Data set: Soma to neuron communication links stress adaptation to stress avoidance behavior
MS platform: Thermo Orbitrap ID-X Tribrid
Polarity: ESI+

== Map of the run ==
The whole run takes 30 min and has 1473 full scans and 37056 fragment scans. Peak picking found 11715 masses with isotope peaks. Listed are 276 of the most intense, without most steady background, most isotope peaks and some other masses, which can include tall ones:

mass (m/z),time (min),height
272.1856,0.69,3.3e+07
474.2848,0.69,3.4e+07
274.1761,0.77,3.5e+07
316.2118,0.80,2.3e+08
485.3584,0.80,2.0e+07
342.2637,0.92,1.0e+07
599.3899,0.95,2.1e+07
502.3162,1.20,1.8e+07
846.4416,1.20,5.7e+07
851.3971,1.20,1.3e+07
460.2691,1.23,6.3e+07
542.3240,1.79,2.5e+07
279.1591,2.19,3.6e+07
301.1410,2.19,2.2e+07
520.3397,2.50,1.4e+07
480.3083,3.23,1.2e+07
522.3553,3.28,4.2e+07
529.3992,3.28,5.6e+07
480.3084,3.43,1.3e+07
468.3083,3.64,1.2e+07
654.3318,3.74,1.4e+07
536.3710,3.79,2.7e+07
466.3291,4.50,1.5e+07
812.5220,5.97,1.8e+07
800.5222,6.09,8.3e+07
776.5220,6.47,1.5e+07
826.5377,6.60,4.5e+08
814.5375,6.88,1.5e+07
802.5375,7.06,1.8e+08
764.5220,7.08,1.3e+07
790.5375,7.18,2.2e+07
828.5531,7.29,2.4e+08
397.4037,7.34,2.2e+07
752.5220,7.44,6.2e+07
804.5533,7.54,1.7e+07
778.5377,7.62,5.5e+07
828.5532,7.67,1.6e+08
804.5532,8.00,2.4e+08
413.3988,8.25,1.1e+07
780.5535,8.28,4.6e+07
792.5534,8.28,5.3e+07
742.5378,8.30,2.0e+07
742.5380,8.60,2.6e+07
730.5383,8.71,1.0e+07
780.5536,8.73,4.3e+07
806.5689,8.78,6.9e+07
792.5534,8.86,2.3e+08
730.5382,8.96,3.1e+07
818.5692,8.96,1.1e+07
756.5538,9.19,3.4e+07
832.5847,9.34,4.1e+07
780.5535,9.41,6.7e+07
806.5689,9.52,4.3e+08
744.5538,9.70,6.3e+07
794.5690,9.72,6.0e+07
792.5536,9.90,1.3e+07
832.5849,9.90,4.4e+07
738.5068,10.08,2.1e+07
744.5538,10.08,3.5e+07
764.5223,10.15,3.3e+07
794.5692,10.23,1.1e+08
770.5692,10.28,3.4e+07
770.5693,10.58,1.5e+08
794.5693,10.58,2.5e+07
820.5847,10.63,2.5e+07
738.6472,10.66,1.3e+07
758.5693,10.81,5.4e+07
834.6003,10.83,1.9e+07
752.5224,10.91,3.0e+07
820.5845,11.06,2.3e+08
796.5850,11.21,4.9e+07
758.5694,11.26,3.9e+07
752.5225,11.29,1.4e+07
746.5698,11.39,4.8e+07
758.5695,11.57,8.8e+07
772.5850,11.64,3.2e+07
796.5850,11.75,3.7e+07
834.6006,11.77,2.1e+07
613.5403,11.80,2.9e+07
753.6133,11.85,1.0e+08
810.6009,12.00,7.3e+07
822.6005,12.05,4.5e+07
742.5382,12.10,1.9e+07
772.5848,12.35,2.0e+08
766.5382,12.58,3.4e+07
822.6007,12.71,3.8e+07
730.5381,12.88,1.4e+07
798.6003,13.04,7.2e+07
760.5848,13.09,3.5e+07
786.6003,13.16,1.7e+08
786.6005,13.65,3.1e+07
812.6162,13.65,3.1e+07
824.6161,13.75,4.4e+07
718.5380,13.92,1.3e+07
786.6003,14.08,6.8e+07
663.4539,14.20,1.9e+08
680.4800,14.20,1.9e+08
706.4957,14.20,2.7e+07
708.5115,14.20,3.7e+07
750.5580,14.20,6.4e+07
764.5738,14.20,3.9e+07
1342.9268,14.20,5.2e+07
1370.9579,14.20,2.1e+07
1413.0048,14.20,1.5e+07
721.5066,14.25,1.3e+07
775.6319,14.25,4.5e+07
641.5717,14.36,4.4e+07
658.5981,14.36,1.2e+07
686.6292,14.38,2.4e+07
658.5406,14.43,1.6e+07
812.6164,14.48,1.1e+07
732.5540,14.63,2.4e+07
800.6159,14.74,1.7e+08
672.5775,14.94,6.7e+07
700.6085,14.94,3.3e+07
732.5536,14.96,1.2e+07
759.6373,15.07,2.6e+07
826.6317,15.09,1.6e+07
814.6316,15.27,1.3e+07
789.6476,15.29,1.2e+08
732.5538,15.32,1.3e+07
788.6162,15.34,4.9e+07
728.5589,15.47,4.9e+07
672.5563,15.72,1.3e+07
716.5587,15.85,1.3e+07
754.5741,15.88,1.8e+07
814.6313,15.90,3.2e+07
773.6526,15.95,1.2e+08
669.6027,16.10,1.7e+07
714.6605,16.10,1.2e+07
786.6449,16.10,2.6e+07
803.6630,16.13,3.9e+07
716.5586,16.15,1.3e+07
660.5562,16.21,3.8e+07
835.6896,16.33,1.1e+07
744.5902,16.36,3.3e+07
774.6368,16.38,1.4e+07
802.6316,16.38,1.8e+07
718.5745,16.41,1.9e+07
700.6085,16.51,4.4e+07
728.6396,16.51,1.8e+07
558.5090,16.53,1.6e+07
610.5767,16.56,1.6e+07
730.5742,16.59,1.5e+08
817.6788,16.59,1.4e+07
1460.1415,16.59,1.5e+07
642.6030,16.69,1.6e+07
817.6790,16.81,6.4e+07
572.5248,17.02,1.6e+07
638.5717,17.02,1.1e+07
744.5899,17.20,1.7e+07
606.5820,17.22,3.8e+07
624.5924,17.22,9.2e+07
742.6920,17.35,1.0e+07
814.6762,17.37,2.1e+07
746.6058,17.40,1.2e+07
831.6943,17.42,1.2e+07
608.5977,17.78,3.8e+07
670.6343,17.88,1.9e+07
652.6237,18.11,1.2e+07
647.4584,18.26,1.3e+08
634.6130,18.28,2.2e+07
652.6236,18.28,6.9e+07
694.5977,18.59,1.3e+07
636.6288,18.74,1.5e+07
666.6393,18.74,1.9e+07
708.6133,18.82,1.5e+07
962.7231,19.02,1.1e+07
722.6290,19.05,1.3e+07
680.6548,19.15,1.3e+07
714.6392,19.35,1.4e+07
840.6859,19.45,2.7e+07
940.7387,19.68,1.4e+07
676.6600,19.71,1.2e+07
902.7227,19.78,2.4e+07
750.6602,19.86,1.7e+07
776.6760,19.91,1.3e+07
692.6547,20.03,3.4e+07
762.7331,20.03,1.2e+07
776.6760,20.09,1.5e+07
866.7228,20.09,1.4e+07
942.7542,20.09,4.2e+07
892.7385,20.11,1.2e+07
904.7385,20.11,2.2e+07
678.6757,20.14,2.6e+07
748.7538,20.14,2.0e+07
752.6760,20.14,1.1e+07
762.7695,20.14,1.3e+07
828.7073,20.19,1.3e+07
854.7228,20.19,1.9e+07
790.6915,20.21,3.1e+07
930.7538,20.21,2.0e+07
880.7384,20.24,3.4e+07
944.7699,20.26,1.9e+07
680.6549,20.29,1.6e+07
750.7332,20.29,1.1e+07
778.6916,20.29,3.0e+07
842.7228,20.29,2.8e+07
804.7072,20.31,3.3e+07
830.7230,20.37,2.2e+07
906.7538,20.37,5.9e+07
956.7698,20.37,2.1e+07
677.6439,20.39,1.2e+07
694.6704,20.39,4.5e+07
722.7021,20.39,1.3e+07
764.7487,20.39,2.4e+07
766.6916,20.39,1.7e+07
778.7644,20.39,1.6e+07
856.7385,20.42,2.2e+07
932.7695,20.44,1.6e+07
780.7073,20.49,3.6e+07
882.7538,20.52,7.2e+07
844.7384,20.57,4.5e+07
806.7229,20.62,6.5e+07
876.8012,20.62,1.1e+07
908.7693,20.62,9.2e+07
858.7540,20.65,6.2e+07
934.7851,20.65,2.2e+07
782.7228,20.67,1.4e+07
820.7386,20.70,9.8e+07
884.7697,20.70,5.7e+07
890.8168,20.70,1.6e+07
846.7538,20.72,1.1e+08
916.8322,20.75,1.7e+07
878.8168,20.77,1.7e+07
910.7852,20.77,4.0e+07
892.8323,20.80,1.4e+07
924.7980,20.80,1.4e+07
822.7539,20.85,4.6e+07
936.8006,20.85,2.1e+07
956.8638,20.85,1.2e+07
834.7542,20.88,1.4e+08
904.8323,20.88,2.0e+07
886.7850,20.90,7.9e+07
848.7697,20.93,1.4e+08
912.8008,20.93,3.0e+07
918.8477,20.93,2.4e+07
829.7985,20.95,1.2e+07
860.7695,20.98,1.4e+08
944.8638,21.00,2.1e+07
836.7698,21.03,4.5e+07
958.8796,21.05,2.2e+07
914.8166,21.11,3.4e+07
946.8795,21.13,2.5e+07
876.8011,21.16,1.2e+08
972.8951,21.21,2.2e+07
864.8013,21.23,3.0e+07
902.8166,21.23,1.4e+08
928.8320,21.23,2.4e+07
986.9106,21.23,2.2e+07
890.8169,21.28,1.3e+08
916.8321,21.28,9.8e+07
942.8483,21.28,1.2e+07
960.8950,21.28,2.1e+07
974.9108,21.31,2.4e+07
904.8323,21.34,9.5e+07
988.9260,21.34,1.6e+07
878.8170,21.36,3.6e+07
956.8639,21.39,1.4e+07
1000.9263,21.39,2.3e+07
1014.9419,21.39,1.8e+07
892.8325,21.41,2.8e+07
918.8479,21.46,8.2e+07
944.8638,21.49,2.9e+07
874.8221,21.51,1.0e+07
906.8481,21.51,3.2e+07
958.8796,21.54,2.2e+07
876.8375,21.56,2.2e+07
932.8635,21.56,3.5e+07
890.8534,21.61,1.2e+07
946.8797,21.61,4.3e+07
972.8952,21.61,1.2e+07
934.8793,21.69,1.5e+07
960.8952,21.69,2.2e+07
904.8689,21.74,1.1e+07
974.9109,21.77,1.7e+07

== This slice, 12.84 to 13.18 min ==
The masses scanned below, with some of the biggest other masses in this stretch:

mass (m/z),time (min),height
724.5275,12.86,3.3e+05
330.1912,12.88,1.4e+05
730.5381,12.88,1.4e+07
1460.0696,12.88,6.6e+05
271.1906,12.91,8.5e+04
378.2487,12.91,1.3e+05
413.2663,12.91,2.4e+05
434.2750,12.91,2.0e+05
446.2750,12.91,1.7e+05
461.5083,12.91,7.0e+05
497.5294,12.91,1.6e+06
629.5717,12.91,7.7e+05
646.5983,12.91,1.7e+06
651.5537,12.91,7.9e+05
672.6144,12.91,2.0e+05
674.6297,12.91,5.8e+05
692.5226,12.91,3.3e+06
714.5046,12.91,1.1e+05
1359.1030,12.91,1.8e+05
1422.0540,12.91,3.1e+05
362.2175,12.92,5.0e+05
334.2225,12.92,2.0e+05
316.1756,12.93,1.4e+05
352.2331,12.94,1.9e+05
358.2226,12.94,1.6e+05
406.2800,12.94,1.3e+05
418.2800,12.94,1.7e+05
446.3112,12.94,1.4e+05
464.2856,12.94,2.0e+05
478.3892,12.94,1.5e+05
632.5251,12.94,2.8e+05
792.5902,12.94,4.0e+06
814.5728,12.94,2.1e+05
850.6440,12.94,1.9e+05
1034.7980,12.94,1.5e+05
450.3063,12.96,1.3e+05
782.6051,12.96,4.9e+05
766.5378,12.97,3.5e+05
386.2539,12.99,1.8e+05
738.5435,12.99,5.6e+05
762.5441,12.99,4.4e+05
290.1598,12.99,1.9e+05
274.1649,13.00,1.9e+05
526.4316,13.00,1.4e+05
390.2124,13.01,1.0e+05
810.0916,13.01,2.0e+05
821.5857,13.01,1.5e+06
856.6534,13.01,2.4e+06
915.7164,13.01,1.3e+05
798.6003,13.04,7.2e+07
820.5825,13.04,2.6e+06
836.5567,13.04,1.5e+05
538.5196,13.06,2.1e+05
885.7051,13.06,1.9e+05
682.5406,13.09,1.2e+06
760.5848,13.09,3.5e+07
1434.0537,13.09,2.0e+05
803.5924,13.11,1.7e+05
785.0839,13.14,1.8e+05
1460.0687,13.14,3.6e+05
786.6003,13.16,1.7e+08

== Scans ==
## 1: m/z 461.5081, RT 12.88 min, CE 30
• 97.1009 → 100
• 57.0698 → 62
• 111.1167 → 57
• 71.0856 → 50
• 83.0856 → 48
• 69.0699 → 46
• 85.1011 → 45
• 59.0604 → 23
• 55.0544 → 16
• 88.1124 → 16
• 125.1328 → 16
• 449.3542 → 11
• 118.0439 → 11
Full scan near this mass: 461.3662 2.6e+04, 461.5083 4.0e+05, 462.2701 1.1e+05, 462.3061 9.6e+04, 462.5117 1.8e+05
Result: The ion is best explained as C33H65+.
Peaks:
  125.1328 = C9H17+
  111.1167 = C8H15+
  97.1009 = C7H13+
  85.1011 = C6H13+
  83.0856 = C6H11+
  71.0856 = C5H11+
  69.0699 = C5H9+
  57.0698 = C4H9+
  55.0544 = C4H7+

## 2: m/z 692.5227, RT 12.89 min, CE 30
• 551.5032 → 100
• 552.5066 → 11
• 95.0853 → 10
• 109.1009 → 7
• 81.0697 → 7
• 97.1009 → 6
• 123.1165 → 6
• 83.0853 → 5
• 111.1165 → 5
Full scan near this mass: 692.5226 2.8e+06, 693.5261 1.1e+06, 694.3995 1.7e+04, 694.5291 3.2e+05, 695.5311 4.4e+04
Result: phosphatidylethanolamine; PE 32:0; C37H74NO8P; [M+H]+. Sum composition; the individual chains are not resolved.
Peaks:
  551.5032 = C35H67O4+
  123.1165 = C9H15+
  111.1165 = C8H15+
  109.1009 = C8H13+
  97.1009 = C7H13+
  95.0853 = C7H11+
  83.0853 = C6H11+
  81.0697 = C6H9+

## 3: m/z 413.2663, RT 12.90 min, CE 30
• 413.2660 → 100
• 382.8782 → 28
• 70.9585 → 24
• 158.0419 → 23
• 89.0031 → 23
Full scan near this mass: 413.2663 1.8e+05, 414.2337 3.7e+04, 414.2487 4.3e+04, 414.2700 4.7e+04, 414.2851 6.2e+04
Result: Best ion formula, uncertain: C24H38NaO4+. This scan alone may not settle the call.

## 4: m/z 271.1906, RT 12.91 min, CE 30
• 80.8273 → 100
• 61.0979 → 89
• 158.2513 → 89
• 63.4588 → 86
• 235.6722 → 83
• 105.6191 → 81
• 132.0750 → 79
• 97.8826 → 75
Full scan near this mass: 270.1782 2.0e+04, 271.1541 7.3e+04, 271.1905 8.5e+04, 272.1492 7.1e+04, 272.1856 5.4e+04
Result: Best ion formula, uncertain: C15H27O4+. This ion alone may not settle the call. Some main peaks are unassigned, so the spectrum may be mixed. The spectrum may be mixed.

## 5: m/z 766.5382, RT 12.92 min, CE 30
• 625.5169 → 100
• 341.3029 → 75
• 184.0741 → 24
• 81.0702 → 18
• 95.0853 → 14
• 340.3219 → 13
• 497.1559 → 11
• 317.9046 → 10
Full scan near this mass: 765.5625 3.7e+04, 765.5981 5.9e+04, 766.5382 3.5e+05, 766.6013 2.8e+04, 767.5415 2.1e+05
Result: The ion is C43H77NO8P+.

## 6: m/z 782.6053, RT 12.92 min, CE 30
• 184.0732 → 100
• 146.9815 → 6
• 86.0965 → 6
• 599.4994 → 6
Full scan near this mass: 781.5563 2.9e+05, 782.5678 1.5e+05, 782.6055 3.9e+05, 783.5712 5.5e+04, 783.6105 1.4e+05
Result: Best ion formula, uncertain: C45H85NO7P+.
Peaks:
  184.0732 = C5H15NO4P+
  86.0965 = C5H12N+

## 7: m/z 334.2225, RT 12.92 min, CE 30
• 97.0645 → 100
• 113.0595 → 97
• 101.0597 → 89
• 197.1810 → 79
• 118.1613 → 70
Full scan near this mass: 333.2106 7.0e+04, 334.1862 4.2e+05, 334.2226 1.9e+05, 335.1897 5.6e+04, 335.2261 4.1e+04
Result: Best ion formula, uncertain: C16H32NO6+. The spectrum may be mixed.
Peaks:
  113.0595 = C6H9O2+
  101.0597 = C5H9O2+
  97.0645 = C6H9O+

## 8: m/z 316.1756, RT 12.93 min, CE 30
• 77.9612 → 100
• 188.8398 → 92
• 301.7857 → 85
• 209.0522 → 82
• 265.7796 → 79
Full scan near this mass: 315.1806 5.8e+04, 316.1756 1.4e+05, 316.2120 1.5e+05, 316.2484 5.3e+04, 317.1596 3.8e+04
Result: Best ion formula, uncertain: C15H26NO6+. This scan alone may not settle the call. Some main peaks are unassigned, so the spectrum may be mixed. The spectrum may be mixed.

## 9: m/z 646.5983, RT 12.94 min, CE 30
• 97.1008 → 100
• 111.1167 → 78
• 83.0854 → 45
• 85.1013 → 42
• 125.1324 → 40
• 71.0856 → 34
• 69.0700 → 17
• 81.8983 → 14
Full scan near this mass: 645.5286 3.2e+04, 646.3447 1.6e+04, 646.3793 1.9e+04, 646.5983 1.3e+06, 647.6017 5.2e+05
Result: Best ion formula, uncertain: C38H80NO6+. This ion alone may not settle the call.
Peaks:
  125.1324 = C9H17+
  111.1167 = C8H15+
  97.1008 = C7H13+
  85.1013 = C6H13+
  83.0854 = C6H11+
  71.0856 = C5H11+
  69.0700 = C5H9+

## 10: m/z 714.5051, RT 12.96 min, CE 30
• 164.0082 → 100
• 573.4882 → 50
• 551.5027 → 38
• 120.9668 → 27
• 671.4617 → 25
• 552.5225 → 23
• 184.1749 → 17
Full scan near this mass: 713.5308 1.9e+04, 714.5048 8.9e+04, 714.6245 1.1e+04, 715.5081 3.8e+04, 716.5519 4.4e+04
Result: Elutes with scan 2, and together they fit one molecule, C37H74NO8P, as [M+H]+ there and [M+Na]+ here. C37H74NO8P, [M+Na]+: PE 32:0 or an isomer (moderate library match). Compound class: phosphatidylethanolamine.
Peaks:
  671.4617 = C35H69NaO8P+ loss of C2H5N
  551.5027 = C35H67O4+
  164.0082 = C2H8NNaO4P+

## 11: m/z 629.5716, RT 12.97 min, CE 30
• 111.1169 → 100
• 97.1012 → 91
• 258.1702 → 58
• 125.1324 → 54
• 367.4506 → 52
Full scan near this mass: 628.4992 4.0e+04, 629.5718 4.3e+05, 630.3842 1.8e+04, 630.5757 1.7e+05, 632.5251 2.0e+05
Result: Comes out with scan 9, and together they fit one molecule, C38H76O6, as [M+NH4]+ there and [M+H]+ here. The ion is then C38H77O6+.
Peaks:
  125.1324 = C9H17+
  111.1169 = C8H15+
  97.1012 = C7H13+

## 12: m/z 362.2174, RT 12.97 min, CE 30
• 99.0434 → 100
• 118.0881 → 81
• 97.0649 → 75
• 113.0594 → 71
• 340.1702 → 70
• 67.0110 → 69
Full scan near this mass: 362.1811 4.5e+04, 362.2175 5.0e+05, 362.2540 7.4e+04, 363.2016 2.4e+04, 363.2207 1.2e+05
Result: Best ion formula, uncertain: C17H32NO7+. This scan alone may not settle the call.
Peaks:
  113.0594 = C6H9O2+
  99.0434 = C5H7O2+
  97.0649 = C6H9O+

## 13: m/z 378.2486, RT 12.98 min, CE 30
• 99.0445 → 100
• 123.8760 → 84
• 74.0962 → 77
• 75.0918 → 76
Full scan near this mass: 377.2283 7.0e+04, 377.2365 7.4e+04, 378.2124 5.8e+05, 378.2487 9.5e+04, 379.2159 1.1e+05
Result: Best ion formula, uncertain: C18H36NO7+. This scan alone may not settle the call. The spectrum may be mixed.
Peaks:
  99.0445 = C5H7O2+
  74.0962 = C4H12N+

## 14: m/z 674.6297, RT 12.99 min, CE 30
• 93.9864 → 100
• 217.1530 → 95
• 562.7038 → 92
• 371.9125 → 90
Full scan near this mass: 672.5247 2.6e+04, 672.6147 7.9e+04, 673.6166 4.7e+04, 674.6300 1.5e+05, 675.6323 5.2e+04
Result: Likely inorganic or metal-containing ion.

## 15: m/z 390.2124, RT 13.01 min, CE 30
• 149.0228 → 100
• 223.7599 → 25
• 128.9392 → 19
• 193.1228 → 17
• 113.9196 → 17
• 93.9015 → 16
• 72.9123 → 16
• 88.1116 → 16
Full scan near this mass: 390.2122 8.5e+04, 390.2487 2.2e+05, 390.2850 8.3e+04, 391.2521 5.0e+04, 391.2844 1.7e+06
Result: Fragments with one fitting formula: 149.0228 C8H5O3+, 88.1116 C5H14N+. The spectrum may be mixed.

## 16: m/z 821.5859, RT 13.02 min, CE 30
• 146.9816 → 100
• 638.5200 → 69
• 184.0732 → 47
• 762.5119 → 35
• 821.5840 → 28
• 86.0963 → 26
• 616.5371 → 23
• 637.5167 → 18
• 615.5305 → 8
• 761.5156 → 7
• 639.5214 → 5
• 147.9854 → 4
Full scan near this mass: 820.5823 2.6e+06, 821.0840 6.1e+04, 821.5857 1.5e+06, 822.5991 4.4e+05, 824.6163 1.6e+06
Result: Best ion formula, uncertain: C47H83NO8P+. What was isolated is the M+1 isotope of that ion.

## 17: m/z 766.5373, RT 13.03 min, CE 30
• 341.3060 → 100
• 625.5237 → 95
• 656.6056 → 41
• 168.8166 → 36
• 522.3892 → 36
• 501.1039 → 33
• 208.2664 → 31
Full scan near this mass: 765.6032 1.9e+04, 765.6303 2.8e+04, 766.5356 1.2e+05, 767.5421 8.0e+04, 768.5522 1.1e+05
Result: Best ion formula, uncertain: C43H77NO8P+.

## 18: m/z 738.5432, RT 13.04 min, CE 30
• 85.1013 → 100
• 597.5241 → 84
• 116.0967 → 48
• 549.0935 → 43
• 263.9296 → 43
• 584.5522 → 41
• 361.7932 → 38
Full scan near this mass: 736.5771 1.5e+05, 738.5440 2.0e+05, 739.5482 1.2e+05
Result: Best ion formula, uncertain: C42H77NO7P+. This scan alone may not settle the call.

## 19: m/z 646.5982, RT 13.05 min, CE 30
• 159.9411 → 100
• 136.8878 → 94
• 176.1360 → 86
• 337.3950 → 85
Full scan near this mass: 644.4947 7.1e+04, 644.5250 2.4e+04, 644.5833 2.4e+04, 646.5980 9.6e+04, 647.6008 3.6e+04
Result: Best ion formula, uncertain: C38H80NO6+. This ion alone may not settle the call. Some main peaks are unassigned, so the spectrum may be mixed.

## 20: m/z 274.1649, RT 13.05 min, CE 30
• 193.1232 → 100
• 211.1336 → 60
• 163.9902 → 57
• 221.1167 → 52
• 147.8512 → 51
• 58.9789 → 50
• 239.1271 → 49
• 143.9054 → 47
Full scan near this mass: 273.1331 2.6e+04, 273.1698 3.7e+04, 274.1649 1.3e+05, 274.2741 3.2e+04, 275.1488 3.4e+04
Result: Best ion formula, uncertain: C13H24NO5+. This scan alone may not settle the call.

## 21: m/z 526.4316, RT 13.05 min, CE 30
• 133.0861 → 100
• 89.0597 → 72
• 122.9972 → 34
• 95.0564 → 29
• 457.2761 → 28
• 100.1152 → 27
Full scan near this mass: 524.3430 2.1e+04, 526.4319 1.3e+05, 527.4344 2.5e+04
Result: Best ion formula, uncertain: C27H60NO8+. This scan alone may not settle the call.
Candidates for C27H56O8 [M+NH4]+, with the chance of each:
  CCCCCCCCCCCCCOCCOCCOCCOCCOCCOCCOCCO 0.12
  none of these 0.88

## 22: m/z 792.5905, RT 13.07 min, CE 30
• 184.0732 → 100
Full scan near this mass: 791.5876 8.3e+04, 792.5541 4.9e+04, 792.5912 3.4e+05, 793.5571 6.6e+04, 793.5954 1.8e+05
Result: Lipid: PC O-38:6 (C46H82NO7P, [M+H]+). Sum composition; the individual chains are not resolved.
Peaks:
  184.0732 = C5H15NO4P+

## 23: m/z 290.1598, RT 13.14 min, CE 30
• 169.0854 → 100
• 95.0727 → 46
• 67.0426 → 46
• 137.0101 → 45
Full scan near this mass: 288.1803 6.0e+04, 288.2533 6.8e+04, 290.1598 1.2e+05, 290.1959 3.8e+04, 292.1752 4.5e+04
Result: The ion is C13H24NO6+. This scan alone may not settle the call.
Candidates for C13H23NO6 [M+H]+, with the chance of each:
  diethyl 2-[(2S)-4-methyl-1-nitropentan-2-yl]propanedioate, CCOC(=O)C(C(=O)OCC)C(CC(C)C)C[N+](=O)[O-] 0.20
  none of these 0.80
Peaks:
  169.0854 = C9H13O3+

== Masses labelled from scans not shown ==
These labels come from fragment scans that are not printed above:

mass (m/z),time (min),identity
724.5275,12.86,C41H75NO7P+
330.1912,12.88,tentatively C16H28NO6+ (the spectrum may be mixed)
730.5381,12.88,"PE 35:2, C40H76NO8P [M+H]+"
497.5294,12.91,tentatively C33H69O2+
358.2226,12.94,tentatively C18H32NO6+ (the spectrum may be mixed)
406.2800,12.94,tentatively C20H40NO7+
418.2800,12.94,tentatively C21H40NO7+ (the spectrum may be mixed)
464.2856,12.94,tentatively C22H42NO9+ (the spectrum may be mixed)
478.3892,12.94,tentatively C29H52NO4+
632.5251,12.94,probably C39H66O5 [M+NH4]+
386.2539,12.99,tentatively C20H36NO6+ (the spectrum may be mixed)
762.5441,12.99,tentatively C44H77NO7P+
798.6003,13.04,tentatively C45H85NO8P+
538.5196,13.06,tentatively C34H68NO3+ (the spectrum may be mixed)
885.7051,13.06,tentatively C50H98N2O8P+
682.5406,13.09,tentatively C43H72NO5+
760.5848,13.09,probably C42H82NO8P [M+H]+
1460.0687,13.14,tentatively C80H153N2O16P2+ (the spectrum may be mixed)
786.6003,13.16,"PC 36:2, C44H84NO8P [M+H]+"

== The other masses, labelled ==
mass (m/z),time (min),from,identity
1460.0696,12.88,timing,probably [2M+H]+ of the molecule that gives 730.5381 (PE 35:2)
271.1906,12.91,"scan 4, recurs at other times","tentatively C15H27O4+ (the spectrum may be mixed) (perhaps background, or a peak's tail)"
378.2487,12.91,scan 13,tentatively C18H36NO7+ (the spectrum may be mixed)
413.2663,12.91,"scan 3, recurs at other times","tentatively C24H38NaO4+ (perhaps background, or a peak's tail)"
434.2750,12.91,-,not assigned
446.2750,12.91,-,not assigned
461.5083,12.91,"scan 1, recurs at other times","C33H65+ (perhaps background, or a peak's tail)"
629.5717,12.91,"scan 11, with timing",probably [M+H]+ of the molecule that gives 646.5983 (tentatively C38H76O6)
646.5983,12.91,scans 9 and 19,"tentatively C38H80NO6+, which with 629.5717 and 651.5537 fits [M+NH4]+ of C38H76O6"
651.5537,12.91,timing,probably [M+Na]+ of the molecule that gives 646.5983 (tentatively C38H76O6)
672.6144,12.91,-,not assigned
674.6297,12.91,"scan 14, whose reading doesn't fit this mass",not assigned
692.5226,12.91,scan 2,"PE 32:0, C37H74NO8P [M+H]+"
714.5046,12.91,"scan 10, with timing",probably [M+Na]+ of the molecule that gives 692.5226 (PE 32:0)
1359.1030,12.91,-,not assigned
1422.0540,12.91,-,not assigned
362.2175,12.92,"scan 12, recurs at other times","tentatively C17H32NO7+ (perhaps background, or a peak's tail)"
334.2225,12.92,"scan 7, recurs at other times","tentatively C16H32NO6+ (the spectrum may be mixed) (perhaps background, or a peak's tail)"
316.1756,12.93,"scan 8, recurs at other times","tentatively C15H26NO6+ (the spectrum may be mixed) (perhaps background, or a peak's tail)"
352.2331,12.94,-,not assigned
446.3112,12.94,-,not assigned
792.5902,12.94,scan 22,"PC O-38:6, C46H82NO7P [M+H]+"
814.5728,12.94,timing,probably [M+Na]+ of the molecule that gives 792.5902 (PC O-38:6)
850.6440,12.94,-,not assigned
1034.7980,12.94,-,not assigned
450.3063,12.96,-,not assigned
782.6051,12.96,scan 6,tentatively C45H85NO7P+
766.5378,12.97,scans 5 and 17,probably C43H77NO8P+
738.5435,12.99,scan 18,tentatively C42H77NO7P+
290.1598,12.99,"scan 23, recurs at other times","probably C13H24NO6+ (perhaps background, or a peak's tail)"
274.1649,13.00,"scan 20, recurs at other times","tentatively C13H24NO5+ (perhaps background, or a peak's tail)"
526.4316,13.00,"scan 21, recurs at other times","tentatively C27H60NO8+ (perhaps background, or a peak's tail)"
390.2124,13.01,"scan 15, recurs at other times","not assigned (perhaps background, or a peak's tail)"
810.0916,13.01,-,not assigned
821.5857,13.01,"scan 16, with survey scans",probably an isotope peak of 820.5825
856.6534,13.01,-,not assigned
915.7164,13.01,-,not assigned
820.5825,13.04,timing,probably [M+Na]+ of the molecule that gives 798.6003 (tentatively C45H84NO8P)
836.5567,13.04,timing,probably [M+K]+ of the molecule that gives 798.6003 (tentatively C45H84NO8P)
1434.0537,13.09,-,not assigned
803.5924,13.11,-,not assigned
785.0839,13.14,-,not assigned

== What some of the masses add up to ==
- At 12.88 min, 2 masses probably come from one molecule, PE 35:2 (C40H76NO8P): 730.5381 [M+H]+ and 1460.0696 [2M+H]+.
- At 12.91 min, 2 masses probably come from one molecule, PE 32:0 (C37H74NO8P): 692.5226 [M+H]+ and 714.5046 [M+Na]+.
- At 12.91 min, 3 masses probably come from one molecule, C38H76O6: 646.5983 [M+NH4]+, 629.5717 [M+H]+ and 651.5537 [M+Na]+.
- At 12.94 min, 2 masses probably come from one molecule, PC O-38:6 (C46H82NO7P): 792.5902 [M+H]+ and 814.5728 [M+Na]+.
- At 13.04 min, 3 masses probably come from one molecule, C45H84NO8P: 798.6003 [M+H]+, 820.5825 [M+Na]+ and 836.5567 [M+K]+.